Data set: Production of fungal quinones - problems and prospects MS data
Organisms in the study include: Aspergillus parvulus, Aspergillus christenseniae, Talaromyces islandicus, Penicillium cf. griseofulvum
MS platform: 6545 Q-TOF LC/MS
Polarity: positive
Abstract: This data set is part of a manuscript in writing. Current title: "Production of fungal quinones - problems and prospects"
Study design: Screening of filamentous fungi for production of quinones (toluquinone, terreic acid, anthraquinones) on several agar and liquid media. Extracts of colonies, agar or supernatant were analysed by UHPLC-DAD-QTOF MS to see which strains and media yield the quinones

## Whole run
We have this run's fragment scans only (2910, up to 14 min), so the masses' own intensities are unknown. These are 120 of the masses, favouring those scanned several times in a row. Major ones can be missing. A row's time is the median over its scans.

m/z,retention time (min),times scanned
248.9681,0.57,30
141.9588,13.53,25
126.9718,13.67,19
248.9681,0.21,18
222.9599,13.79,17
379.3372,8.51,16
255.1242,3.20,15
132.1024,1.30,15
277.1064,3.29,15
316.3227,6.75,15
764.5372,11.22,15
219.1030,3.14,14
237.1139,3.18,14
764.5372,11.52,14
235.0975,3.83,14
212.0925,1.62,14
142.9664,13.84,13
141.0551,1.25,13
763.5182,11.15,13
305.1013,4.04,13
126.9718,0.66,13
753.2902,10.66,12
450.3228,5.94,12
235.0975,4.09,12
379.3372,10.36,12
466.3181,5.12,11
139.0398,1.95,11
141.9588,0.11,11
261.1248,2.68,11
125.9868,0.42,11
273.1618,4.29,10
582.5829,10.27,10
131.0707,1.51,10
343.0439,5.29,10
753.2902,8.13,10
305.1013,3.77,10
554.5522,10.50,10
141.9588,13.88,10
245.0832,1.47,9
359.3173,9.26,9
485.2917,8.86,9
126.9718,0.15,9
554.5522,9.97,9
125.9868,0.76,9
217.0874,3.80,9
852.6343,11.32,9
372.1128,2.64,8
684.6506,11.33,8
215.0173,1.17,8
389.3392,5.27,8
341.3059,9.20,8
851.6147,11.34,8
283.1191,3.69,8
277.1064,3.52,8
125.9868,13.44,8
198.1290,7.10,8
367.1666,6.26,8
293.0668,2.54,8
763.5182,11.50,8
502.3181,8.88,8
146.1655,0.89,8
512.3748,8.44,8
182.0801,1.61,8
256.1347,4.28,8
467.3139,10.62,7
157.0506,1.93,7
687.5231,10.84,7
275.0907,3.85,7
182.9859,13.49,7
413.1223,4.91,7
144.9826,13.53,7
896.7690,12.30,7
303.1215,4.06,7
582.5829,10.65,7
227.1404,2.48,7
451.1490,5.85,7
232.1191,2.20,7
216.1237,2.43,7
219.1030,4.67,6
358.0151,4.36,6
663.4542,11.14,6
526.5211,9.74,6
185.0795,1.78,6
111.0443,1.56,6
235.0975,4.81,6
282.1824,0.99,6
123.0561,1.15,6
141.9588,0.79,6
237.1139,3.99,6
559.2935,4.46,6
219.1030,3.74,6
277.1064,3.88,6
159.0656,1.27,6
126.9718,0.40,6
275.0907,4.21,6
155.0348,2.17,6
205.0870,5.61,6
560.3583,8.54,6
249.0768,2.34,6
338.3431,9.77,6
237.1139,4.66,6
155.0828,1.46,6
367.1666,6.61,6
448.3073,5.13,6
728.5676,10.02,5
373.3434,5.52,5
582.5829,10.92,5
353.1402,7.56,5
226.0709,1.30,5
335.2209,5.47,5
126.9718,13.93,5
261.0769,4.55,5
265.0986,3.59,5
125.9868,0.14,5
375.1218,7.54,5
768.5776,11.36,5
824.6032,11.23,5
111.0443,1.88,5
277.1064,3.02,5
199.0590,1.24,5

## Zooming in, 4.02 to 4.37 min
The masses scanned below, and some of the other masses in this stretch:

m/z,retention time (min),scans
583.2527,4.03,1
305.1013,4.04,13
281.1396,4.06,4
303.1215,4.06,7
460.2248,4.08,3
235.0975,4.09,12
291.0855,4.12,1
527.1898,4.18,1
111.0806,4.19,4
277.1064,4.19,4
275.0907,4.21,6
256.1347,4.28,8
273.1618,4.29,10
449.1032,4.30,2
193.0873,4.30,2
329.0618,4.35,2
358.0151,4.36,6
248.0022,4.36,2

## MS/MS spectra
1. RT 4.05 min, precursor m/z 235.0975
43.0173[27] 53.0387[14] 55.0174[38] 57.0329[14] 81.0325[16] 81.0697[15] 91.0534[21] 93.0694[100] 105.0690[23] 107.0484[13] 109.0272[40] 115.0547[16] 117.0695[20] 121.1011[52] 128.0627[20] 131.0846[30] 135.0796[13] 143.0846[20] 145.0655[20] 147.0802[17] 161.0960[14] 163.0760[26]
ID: The ion is C13H15O4+.
Annotated peaks:
  161.0960 C11H13O+ loss of C2H2O3
  147.0802 C10H11O+ loss of C3H4O3
  143.0846 C11H11+ loss of C2H4O4
  135.0796 C9H11O+
  131.0846 C10H11+
  121.1011 C9H13+
  117.0695 C9H9+
  115.0547 C9H7+
  109.0272 C6H5O2+
  107.0484 C7H7O+
  105.0690 C8H9+
  93.0694 C7H9+
  91.0534 C7H7+
  81.0697 C6H9+
  81.0325 C5H5O+
  57.0329 C3H5O+
  55.0174 C3H3O+
  53.0387 C4H5+
  43.0173 C2H3O+

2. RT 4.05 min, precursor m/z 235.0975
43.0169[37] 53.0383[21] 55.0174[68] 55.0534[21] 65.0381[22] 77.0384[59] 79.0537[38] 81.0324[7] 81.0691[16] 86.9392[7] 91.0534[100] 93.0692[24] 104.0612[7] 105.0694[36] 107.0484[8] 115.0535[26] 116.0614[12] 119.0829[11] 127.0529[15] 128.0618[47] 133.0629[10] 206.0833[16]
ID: The ion is C13H15O4+.
Annotated peaks:
  128.0618 C10H8+•
  127.0529 C10H7+
  116.0614 C9H8+•
  115.0535 C9H7+
  107.0484 C7H7O+
  105.0694 C8H9+
  93.0692 C7H9+
  91.0534 C7H7+
  81.0691 C6H9+
  81.0324 C5H5O+
  79.0537 C6H7+
  77.0384 C6H5+
  65.0381 C5H5+
  55.0534 C4H7+
  55.0174 C3H3O+
  53.0383 C4H5+
  43.0169 C2H3O+

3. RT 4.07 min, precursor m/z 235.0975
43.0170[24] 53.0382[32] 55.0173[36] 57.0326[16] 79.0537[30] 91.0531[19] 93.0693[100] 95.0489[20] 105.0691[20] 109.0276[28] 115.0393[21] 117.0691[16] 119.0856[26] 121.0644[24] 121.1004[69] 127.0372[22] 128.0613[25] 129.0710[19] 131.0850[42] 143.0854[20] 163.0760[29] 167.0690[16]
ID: The ion is C13H15O4+.
Annotated peaks:
  167.0690 C9H11O3+ loss of C4H4O
  143.0854 C11H11+ loss of C2H4O4
  131.0850 C10H11+
  128.0613 C10H8+•
  121.1004 C9H13+
  121.0644 C8H9O+
  119.0856 C9H11+
  117.0691 C9H9+
  115.0393 C5H7O3+
  109.0276 C6H5O2+
  105.0691 C8H9+
  95.0489 C6H7O+
  93.0693 C7H9+
  91.0531 C7H7+
  79.0537 C6H7+
  57.0326 C3H5O+
  55.0173 C3H3O+
  53.0382 C4H5+
  43.0170 C2H3O+

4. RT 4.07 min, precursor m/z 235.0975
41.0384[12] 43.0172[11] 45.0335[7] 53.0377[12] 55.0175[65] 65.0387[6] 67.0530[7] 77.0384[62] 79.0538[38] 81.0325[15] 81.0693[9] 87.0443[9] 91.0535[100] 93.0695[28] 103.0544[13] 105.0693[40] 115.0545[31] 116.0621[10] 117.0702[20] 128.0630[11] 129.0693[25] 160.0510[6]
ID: The ion is C13H15O4+.
Annotated peaks:
  129.0693 C10H9+
  117.0702 C9H9+
  116.0621 C9H8+•
  115.0545 C9H7+
  105.0693 C8H9+
  103.0544 C8H7+
  93.0695 C7H9+
  91.0535 C7H7+
  87.0443 C4H7O2+
  81.0693 C6H9+
  81.0325 C5H5O+
  79.0538 C6H7+
  77.0384 C6H5+
  67.0530 C5H7+
  65.0387 C5H5+
  55.0175 C3H3O+
  53.0377 C4H5+
  45.0335 C2H5O+
  43.0172 C2H3O+
  41.0384 C3H5+

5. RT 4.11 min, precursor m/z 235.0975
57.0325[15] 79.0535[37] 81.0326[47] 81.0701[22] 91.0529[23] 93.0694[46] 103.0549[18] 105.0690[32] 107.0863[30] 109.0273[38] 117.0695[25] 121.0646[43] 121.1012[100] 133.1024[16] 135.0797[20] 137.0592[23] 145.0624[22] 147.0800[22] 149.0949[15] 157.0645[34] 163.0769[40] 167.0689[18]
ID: The ion is C13H15O4+.
Annotated peaks:
  167.0689 C9H11O3+ loss of C4H4O
  157.0645 C11H9O+ loss of C2H6O3
  149.0949 C10H13O+ loss of C3H2O3
  147.0800 C10H11O+ loss of C3H4O3
  137.0592 C8H9O2+ loss of C5H6O2
  135.0797 C9H11O+
  121.1012 C9H13+
  121.0646 C8H9O+
  117.0695 C9H9+
  109.0273 C6H5O2+
  105.0690 C8H9+
  93.0694 C7H9+
  81.0701 C6H9+
  81.0326 C5H5O+
  79.0535 C6H7+
  57.0325 C3H5O+

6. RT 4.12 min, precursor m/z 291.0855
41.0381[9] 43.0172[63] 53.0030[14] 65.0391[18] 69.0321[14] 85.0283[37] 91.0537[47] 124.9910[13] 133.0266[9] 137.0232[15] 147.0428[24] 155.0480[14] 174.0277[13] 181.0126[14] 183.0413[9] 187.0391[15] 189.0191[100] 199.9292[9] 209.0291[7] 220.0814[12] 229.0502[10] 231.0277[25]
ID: Best ion formula, uncertain: C13H16NaO6+.
Annotated peaks:
  187.0391 C11H7O3+
  183.0413 C10H8NaO2+
  181.0126 C8H5O5+
  174.0277 C8H7NaO3+•
  155.0480 C11H7O+
  147.0428 C9H7O2+
  137.0232 C7H5O3+
  91.0537 C7H7+
  85.0283 C4H5O2+
  65.0391 C5H5+
  43.0172 C2H3O+
  41.0381 C3H5+

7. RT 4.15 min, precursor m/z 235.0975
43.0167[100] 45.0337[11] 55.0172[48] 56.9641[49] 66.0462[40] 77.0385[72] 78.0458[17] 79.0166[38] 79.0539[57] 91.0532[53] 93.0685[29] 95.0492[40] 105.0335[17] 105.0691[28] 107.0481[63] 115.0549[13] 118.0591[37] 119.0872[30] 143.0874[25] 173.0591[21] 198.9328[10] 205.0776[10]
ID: The ion is C13H15O4+.
Annotated peaks:
  173.0591 C11H9O2+ loss of C2H6O2
  107.0481 C7H7O+
  105.0691 C8H9+
  105.0335 C7H5O+
  95.0492 C6H7O+
  91.0532 C7H7+
  79.0539 C6H7+
  79.0166 C5H3O+
  78.0458 C6H6+•
  77.0385 C6H5+
  55.0172 C3H3O+
  45.0337 C2H5O+
  43.0167 C2H3O+

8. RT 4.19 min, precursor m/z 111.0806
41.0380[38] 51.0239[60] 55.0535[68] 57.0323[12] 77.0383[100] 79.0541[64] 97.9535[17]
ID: Likely formula C7H10O ([M+H]+, ion C7H11O+).
Structure candidates for C7H10O [M+H]+, most likely first:
  hepta-2,4-dienal, CCC=CC=CC=O: 42%
  5-methylhexa-1,5-dien-1-one, C=C(C)CCC=C=O: 4%
  something else: 54%
Annotated peaks:
  79.0541 C6H7+ loss of CH4O
  77.0383 C6H5+
  55.0535 C4H7+ loss of C3H4O
  41.0380 C3H5+ loss of C4H6O

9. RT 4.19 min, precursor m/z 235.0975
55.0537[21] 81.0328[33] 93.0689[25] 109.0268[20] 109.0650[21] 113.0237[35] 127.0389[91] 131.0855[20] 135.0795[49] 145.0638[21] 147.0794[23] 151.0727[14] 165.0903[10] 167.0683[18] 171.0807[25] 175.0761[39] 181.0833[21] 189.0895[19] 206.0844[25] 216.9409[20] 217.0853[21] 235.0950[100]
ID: The ion is C13H15O4+.
Annotated peaks:
  235.0950 C13H15O4+ precursor
  217.0853 C13H13O3+ loss of H2O
  189.0895 C12H13O2+ loss of CH2O2
  171.0807 C12H11O+ loss of CH2O2 + H2O
  165.0903 C10H13O2+ loss of C3H2O2
  147.0794 C10H11O+ loss of C3H4O3
  145.0638 C10H9O+ loss of C3H6O3
  135.0795 C9H11O+
  131.0855 C10H11+
  127.0389 C6H7O3+
  113.0237 C5H5O3+
  109.0650 C7H9O+
  93.0689 C7H9+
  81.0328 C5H5O+
  55.0537 C4H7+

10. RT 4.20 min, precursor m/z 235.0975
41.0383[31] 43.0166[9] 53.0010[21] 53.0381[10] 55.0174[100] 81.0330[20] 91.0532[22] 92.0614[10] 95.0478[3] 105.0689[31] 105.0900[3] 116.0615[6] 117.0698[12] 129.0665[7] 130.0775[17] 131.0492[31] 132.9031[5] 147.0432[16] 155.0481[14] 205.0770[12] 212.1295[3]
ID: The ion is C13H15O4+.
Annotated peaks:
  155.0481 C11H7O+
  147.0432 C9H7O2+ loss of C4H8O2
  131.0492 C9H7O+
  130.0775 C10H10+•
  117.0698 C9H9+
  105.0689 C8H9+
  92.0614 C7H8+•
  91.0532 C7H7+
  81.0330 C5H5O+
  55.0174 C3H3O+
  53.0381 C4H5+
  53.0010 C3HO+
  41.0383 C3H5+

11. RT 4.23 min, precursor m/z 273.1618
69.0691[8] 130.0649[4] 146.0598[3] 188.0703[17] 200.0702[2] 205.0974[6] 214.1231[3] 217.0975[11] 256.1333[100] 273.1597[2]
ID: Likely formula C16H20N2O2 ([M+H]+, ion C16H21N2O2+). Class: Indoles and derivatives.
Structure candidates for C16H20N2O2 [M+H]+, most likely first:
  CC(C)=CCc1cccc2[nH]cc(CC(N)C(=O)O)c12: 20%
  R-n-dmat, C=CC(C)(C)n1cc(CC(N)C(=O)O)c2ccccc21: 12%
  2-amino-3-[1-(3-methylbut-2-enyl)indol-3-yl]propanoic acid, CC(C)=CCn1cc(CC(N)C(=O)O)c2ccccc21: 4%
  7-(3-methylbut-2-enyl)-tryptophan, CC(C)=CCc1cccc2c(CC(N)C(=O)O)c[nH]c12: 4%
  CC(C)=CCc1ccc2c(CC(N)C(=O)O)c[nH]c2c1: 4%
  something else: 56%
Annotated peaks:
  273.1597 C16H21N2O2+ precursor
  256.1333 C16H18NO2+ loss of NH3
  217.0975 C12H13N2O2+ loss of C4H8
  205.0974 C11H13N2O2+ loss of C5H8
  188.0703 C11H10NO2+ loss of C5H11N
  130.0649 C9H8N+
  69.0691 C5H9+

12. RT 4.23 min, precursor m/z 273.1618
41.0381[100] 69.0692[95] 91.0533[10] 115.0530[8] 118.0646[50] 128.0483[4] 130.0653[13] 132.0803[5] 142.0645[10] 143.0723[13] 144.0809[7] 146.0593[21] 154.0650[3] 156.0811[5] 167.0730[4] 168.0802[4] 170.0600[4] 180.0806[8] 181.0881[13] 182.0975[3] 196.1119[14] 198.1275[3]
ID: The ion is C16H21N2O2+.
Structure candidates for C16H20N2O2 [M+H]+, most likely first:
  2-amino-3-[1-(3-methylbut-2-enyl)indol-3-yl]propanoic acid, CC(C)=CCn1cc(CC(N)C(=O)O)c2ccccc21: 4%
  R-n-dmat, C=CC(C)(C)n1cc(CC(N)C(=O)O)c2ccccc21: 4%
  CC(C)=CCc1cccc2[nH]cc(CC(N)C(=O)O)c12: 4%
  something else: 88%
Annotated peaks:
  196.1119 C14H14N+ loss of C2H7NO2
  181.0881 C13H11N+•
  180.0806 C13H10N+
  170.0600 C11H8NO+
  168.0802 C12H10N+
  156.0811 C11H10N+
  146.0593 C9H8NO+
  144.0809 C10H10N+
  143.0723 C10H9N+•
  142.0645 C10H8N+
  132.0803 C9H10N+
  130.0653 C9H8N+
  118.0646 C8H8N+
  115.0530 C9H7+
  91.0533 C7H7+
  69.0692 C5H9+
  41.0381 C3H5+

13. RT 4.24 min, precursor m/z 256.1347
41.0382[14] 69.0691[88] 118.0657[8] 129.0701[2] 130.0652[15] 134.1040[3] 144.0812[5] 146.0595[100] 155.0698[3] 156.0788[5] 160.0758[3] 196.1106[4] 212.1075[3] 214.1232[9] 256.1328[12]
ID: Appears at about the same time as scan 11, and together they fit one molecule, C16H20N2O2, as [M+H]+ there and [M+H-NH3]+ here. The ion is then C16H18NO2+.
Annotated peaks:
  256.1328 C16H18NO2+ precursor
  196.1106 C14H14N+ loss of C2H4O2
  146.0595 C9H8NO+
  144.0812 C10H10N+
  130.0652 C9H8N+
  118.0657 C8H8N+
  69.0691 C5H9+
  41.0382 C3H5+

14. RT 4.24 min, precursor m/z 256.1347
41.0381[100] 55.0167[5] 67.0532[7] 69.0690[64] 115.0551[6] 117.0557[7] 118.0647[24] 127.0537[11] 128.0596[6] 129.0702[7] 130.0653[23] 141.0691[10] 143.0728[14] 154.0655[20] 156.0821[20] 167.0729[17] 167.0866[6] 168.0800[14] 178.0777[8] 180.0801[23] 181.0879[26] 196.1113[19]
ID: Elutes with scan 11, and the two masses fit one molecule, C16H20N2O2, as [M+H]+ there and [M+H-NH3]+ here. That would make the ion C16H18NO2+.
Annotated peaks:
  196.1113 C14H14N+ loss of C2H4O2
  181.0879 C13H11N+•
  180.0801 C13H10N+ loss of C3H8O2
  168.0800 C12H10N+ loss of C4H8O2
  167.0729 C12H9N+•
  154.0655 C11H8N+
  143.0728 C10H9N+•
  141.0691 C11H9+
  130.0653 C9H8N+
  129.0702 C10H9+
  127.0537 C10H7+
  118.0647 C8H8N+
  69.0690 C5H9+
  67.0532 C5H7+
  55.0167 C3H3O+
  41.0381 C3H5+

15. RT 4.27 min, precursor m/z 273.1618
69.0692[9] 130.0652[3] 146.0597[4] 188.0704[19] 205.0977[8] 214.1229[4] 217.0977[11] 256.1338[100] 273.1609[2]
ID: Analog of Tryptophan butyl ester (CCCCOC(=O)C(N)Cc1c[nH]c2ccccc12); mass difference +12.0000, +C. Likely C16H20N2O2, observed as [M+H]+. The link is tentative.
Annotated peaks:
  273.1609 C16H21N2O2+ precursor
  256.1338 C16H18NO2+ loss of NH3
  214.1229 C14H16NO+ loss of C2H5NO
  188.0704 C11H10NO2+ loss of C5H11N
  146.0597 C9H8NO+
  130.0652 C9H8N+
  69.0692 C5H9+

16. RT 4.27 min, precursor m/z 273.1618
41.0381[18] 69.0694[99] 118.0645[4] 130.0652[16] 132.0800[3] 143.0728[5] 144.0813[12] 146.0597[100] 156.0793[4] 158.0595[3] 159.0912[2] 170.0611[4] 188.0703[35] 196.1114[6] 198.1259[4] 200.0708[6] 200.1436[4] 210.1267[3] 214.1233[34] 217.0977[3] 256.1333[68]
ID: Likely formula C16H20N2O2 ([M+H]+, ion C16H21N2O2+). Class: Indoles and derivatives.
Structure candidates for C16H20N2O2 [M+H]+, most likely first:
  2-amino-3-[1-(3-methylbut-2-enyl)indol-3-yl]propanoic acid, CC(C)=CCn1cc(CC(N)C(=O)O)c2ccccc21: 5%
  CC(C)=CCc1cccc2[nH]cc(CC(N)C(=O)O)c12: 4%
  7-(3-methylbut-2-enyl)-tryptophan, CC(C)=CCc1cccc2c(CC(N)C(=O)O)c[nH]c12: 3%
  R-n-dmat, C=CC(C)(C)n1cc(CC(N)C(=O)O)c2ccccc21: 3%
  something else: 85%
Annotated peaks:
  256.1333 C16H18NO2+ loss of NH3
  200.1436 C14H18N+ loss of C2H3NO2
  200.0708 C12H10NO2+ loss of C4H11N
  196.1114 C14H14N+ loss of C2H7NO2
  188.0703 C11H10NO2+ loss of C5H11N
  146.0597 C9H8NO+
  130.0652 C9H8N+
  118.0645 C8H8N+
  69.0694 C5H9+
  41.0381 C3H5+

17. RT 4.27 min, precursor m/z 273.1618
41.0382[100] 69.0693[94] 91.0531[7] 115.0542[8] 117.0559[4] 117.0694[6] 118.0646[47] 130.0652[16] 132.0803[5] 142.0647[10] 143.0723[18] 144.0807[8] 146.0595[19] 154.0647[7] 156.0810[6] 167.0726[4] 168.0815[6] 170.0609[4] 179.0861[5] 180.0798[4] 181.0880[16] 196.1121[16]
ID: The ion is C16H21N2O2+.
Structure candidates for C16H20N2O2 [M+H]+, most likely first:
  2-amino-3-[1-(3-methylbut-2-enyl)indol-3-yl]propanoic acid, CC(C)=CCn1cc(CC(N)C(=O)O)c2ccccc21: 4%
  R-n-dmat, C=CC(C)(C)n1cc(CC(N)C(=O)O)c2ccccc21: 4%
  CC(C)=CCc1cccc2[nH]cc(CC(N)C(=O)O)c12: 4%
  something else: 88%
Annotated peaks:
  196.1121 C14H14N+ loss of C2H7NO2
  181.0880 C13H11N+•
  156.0810 C11H10N+
  154.0647 C11H8N+
  146.0595 C9H8NO+
  144.0807 C10H10N+
  143.0723 C10H9N+•
  142.0647 C10H8N+
  132.0803 C9H10N+
  130.0652 C9H8N+
  118.0646 C8H8N+
  117.0694 C9H9+
  115.0542 C9H7+
  91.0531 C7H7+
  69.0693 C5H9+
  41.0382 C3H5+

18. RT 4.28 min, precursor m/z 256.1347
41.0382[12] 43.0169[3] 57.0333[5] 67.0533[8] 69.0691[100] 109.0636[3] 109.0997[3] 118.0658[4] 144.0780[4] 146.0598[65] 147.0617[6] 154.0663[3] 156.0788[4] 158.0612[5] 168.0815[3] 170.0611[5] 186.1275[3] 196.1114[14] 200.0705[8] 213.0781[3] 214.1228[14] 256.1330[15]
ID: Elutes with scan 11, and together they fit one molecule, C16H20N2O2, as [M+H]+ there and [M+H-NH3]+ here. So this ion is probably C16H18NO2+.
Annotated peaks:
  256.1330 C16H18NO2+ precursor
  214.1228 C14H16NO+ loss of C2H2O
  200.0705 C12H10NO2+ loss of C4H8
  196.1114 C14H14N+ loss of C2H4O2
  146.0598 C9H8NO+
  69.0691 C5H9+
  67.0533 C5H7+
  57.0333 C3H5O+
  41.0382 C3H5+

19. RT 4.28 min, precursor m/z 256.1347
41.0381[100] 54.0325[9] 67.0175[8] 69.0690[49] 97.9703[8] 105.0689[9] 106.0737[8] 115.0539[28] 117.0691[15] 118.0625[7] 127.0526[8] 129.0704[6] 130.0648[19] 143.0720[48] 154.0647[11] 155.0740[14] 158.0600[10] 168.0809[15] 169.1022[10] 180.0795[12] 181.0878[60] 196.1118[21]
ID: Comes out with scan 11, and together they fit one molecule, C16H20N2O2, as [M+H]+ there and [M+H-NH3]+ here. So this ion is probably C16H18NO2+.
Annotated peaks:
  196.1118 C14H14N+ loss of C2H4O2
  181.0878 C13H11N+•
  180.0795 C13H10N+ loss of C3H8O2
  168.0809 C12H10N+ loss of C4H8O2
  158.0600 C10H8NO+ loss of C6H10O
  154.0647 C11H8N+
  143.0720 C10H9N+•
  130.0648 C9H8N+
  129.0704 C10H9+
  117.0691 C9H9+
  115.0539 C9H7+
  105.0689 C8H9+
  69.0690 C5H9+
  67.0175 C4H3O+
  41.0381 C3H5+

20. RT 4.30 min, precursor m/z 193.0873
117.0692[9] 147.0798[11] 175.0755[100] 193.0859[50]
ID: Likely formula C11H12O3 ([M+H]+, ion C11H13O3+).
Structure candidates for C11H12O3 [M+H]+, most likely first:
  5-Methylmellein, Cc1ccc(O)c2c1CC(C)OC2=O: 13%
  8-methoxy-3-methyl-3,4-dihydro-1H-2-benzopyran-1-one, COc1cccc2c1C(=O)OC(C)C2: 13%
  8-hydroxy-3,7-dimethyl-3,4-dihydroisochromen-1-one, Cc1ccc2c(c1O)C(=O)OC(C)C2: 5%
  8-hydroxy-3,6-dimethyl-3,4-dihydroisochromen-1-one, Cc1cc(O)c2c(c1)CC(C)OC2=O: 5%
  something else: 64%
Annotated peaks:
  193.0859 C11H13O3+ precursor
  175.0755 C11H11O2+ loss of H2O
  147.0798 C10H11O+ loss of CH2O2
  117.0692 C9H9+ loss of C2H4O3

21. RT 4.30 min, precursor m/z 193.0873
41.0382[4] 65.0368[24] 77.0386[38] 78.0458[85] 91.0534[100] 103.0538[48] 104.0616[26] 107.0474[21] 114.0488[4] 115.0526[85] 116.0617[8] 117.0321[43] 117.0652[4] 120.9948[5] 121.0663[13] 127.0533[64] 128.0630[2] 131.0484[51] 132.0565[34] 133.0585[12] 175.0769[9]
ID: Likely formula C11H12O3 ([M+H]+, ion C11H13O3+).
Annotated peaks:
  132.0565 C9H8O+•
  131.0484 C9H7O+ loss of C2H6O2
  127.0533 C10H7+
  117.0321 C8H5O+ loss of C3H8O2
  104.0616 C8H8+•
  103.0538 C8H7+ loss of C3H6O3
  91.0534 C7H7+
  78.0458 C6H6+•
  77.0386 C6H5+
  41.0382 C3H5+

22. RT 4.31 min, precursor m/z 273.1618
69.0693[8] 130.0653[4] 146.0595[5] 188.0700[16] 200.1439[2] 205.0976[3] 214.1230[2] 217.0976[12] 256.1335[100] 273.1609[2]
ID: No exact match. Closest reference: Tryptophan butyl ester, CCCCOC(=O)C(N)Cc1c[nH]c2ccccc12 ([M+H]+ 261.1598), shifted by +12.0000 (+C). Formula C16H20N2O2, [M+H]+. The link is tentative.
Annotated peaks:
  273.1609 C16H21N2O2+ precursor
  256.1335 C16H18NO2+ loss of NH3
  214.1230 C14H16NO+ loss of C2H5NO
  188.0700 C11H10NO2+ loss of C5H11N
  146.0595 C9H8NO+
  130.0653 C9H8N+
  69.0693 C5H9+

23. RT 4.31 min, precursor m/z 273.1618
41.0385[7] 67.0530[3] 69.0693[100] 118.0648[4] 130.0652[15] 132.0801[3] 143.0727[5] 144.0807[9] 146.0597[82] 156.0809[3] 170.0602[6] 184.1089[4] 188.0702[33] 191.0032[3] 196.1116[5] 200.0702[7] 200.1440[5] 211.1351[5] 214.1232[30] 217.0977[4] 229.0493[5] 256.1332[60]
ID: Likely formula C16H20N2O2 ([M+H]+, ion C16H21N2O2+). Class: Indoles and derivatives.
Structure candidates for C16H20N2O2 [M+H]+, most likely first:
  2-amino-3-[1-(3-methylbut-2-enyl)indol-3-yl]propanoic acid, CC(C)=CCn1cc(CC(N)C(=O)O)c2ccccc21: 5%
  CC(C)=CCc1cccc2[nH]cc(CC(N)C(=O)O)c12: 4%
  7-(3-methylbut-2-enyl)-tryptophan, CC(C)=CCc1cccc2c(CC(N)C(=O)O)c[nH]c12: 3%
  R-n-dmat, C=CC(C)(C)n1cc(CC(N)C(=O)O)c2ccccc21: 3%
  something else: 85%
Annotated peaks:
  256.1332 C16H18NO2+ loss of NH3
  200.0702 C12H10NO2+ loss of C4H11N
  196.1116 C14H14N+ loss of C2H7NO2
  188.0702 C11H10NO2+ loss of C5H11N
  170.0602 C11H8NO+
  146.0597 C9H8NO+
  144.0807 C10H10N+
  130.0652 C9H8N+
  118.0648 C8H8N+
  69.0693 C5H9+
  41.0385 C3H5+

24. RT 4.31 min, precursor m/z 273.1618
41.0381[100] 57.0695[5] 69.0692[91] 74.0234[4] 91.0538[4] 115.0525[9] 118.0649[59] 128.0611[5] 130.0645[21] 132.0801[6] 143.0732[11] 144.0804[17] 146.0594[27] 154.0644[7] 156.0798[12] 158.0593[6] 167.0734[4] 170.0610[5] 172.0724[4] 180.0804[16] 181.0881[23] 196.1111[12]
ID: The ion is C16H21N2O2+.
Structure candidates for C16H20N2O2 [M+H]+, most likely first:
  2-amino-3-[1-(3-methylbut-2-enyl)indol-3-yl]propanoic acid, CC(C)=CCn1cc(CC(N)C(=O)O)c2ccccc21: 4%
  R-n-dmat, C=CC(C)(C)n1cc(CC(N)C(=O)O)c2ccccc21: 4%
  CC(C)=CCc1cccc2[nH]cc(CC(N)C(=O)O)c12: 4%
  something else: 88%
Annotated peaks:
  196.1111 C14H14N+ loss of C2H7NO2
  181.0881 C13H11N+•
  180.0804 C13H10N+
  158.0593 C10H8NO+
  156.0798 C11H10N+
  154.0644 C11H8N+
  146.0594 C9H8NO+
  144.0804 C10H10N+
  143.0732 C10H9N+•
  132.0801 C9H10N+
  130.0645 C9H8N+
  118.0649 C8H8N+
  91.0538 C7H7+
  74.0234 C2H4NO2+
  69.0692 C5H9+
  57.0695 C4H9+
  41.0381 C3H5+

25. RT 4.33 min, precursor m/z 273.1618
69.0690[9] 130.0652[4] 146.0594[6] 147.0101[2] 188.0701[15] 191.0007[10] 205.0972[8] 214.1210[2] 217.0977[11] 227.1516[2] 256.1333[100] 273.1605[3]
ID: Likely formula C16H20N2O2 ([M+H]+, ion C16H21N2O2+). Class: Indoles and derivatives.
Structure candidates for C16H20N2O2 [M+H]+, most likely first:
  CC(C)=CCc1cccc2[nH]cc(CC(N)C(=O)O)c12: 20%
  R-n-dmat, C=CC(C)(C)n1cc(CC(N)C(=O)O)c2ccccc21: 12%
  2-amino-3-[1-(3-methylbut-2-enyl)indol-3-yl]propanoic acid, CC(C)=CCn1cc(CC(N)C(=O)O)c2ccccc21: 4%
  7-(3-methylbut-2-enyl)-tryptophan, CC(C)=CCc1cccc2c(CC(N)C(=O)O)c[nH]c12: 4%
  CC(C)=CCc1ccc2c(CC(N)C(=O)O)c[nH]c2c1: 4%
  something else: 56%
Annotated peaks:
  273.1605 C16H21N2O2+ precursor
  256.1333 C16H18NO2+ loss of NH3
  205.0972 C11H13N2O2+ loss of C5H8
  188.0701 C11H10NO2+ loss of C5H11N
  146.0594 C9H8NO+
  130.0652 C9H8N+
  69.0690 C5H9+

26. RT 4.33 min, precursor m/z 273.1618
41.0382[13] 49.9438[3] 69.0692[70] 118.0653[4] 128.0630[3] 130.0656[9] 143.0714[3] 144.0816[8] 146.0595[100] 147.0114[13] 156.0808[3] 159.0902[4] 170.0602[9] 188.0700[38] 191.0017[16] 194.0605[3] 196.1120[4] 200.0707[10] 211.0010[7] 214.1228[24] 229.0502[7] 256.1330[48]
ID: Likely formula C16H20N2O2 ([M+H]+, ion C16H21N2O2+). Class: Indoles and derivatives.
Structure candidates for C16H20N2O2 [M+H]+, most likely first:
  2-amino-3-[1-(3-methylbut-2-enyl)indol-3-yl]propanoic acid, CC(C)=CCn1cc(CC(N)C(=O)O)c2ccccc21: 5%
  CC(C)=CCc1cccc2[nH]cc(CC(N)C(=O)O)c12: 4%
  7-(3-methylbut-2-enyl)-tryptophan, CC(C)=CCc1cccc2c(CC(N)C(=O)O)c[nH]c12: 3%
  R-n-dmat, C=CC(C)(C)n1cc(CC(N)C(=O)O)c2ccccc21: 3%
  something else: 85%
Annotated peaks:
  256.1330 C16H18NO2+ loss of NH3
  214.1228 C14H16NO+ loss of C2H5NO
  200.0707 C12H10NO2+ loss of C4H11N
  188.0700 C11H10NO2+ loss of C5H11N
  170.0602 C11H8NO+
  146.0595 C9H8NO+
  130.0656 C9H8N+
  69.0692 C5H9+
  41.0382 C3H5+

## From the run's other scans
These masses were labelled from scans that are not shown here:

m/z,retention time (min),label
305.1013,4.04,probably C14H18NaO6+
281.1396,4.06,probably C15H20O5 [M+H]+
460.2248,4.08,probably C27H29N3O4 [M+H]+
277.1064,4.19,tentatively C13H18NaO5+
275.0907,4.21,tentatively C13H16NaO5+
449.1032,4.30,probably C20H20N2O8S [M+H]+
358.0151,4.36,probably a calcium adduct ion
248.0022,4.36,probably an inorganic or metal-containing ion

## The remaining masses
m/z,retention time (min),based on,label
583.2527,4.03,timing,probably [2M+Na]+ of the molecule that gives 281.1396 (C15H20O5)
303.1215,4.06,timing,probably [M+Na]+ of the molecule that gives 281.1396 (C15H20O5)
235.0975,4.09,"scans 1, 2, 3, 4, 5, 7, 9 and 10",C13H15O4+
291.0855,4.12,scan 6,tentatively C13H16NaO6+
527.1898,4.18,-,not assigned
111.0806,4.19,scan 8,probably C7H10O [M+H]+
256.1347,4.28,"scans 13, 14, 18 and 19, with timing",probably [M+H-NH3]+ of the molecule that gives 273.1618 (C16H20N2O2)
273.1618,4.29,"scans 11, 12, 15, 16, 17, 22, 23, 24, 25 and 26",probably C16H20N2O2 [M+H]+
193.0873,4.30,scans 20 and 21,probably C11H12O3 [M+H]+
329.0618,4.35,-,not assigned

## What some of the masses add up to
- At 4.06 min, 3 masses probably come from one molecule, C15H20O5: 281.1396 [M+H]+, 303.1215 [M+Na]+ and 583.2527 [2M+Na]+.
- At 4.29 min, 2 masses probably come from one molecule, C16H20N2O2: 273.1618 [M+H]+ and 256.1347 [M+H-NH3]+.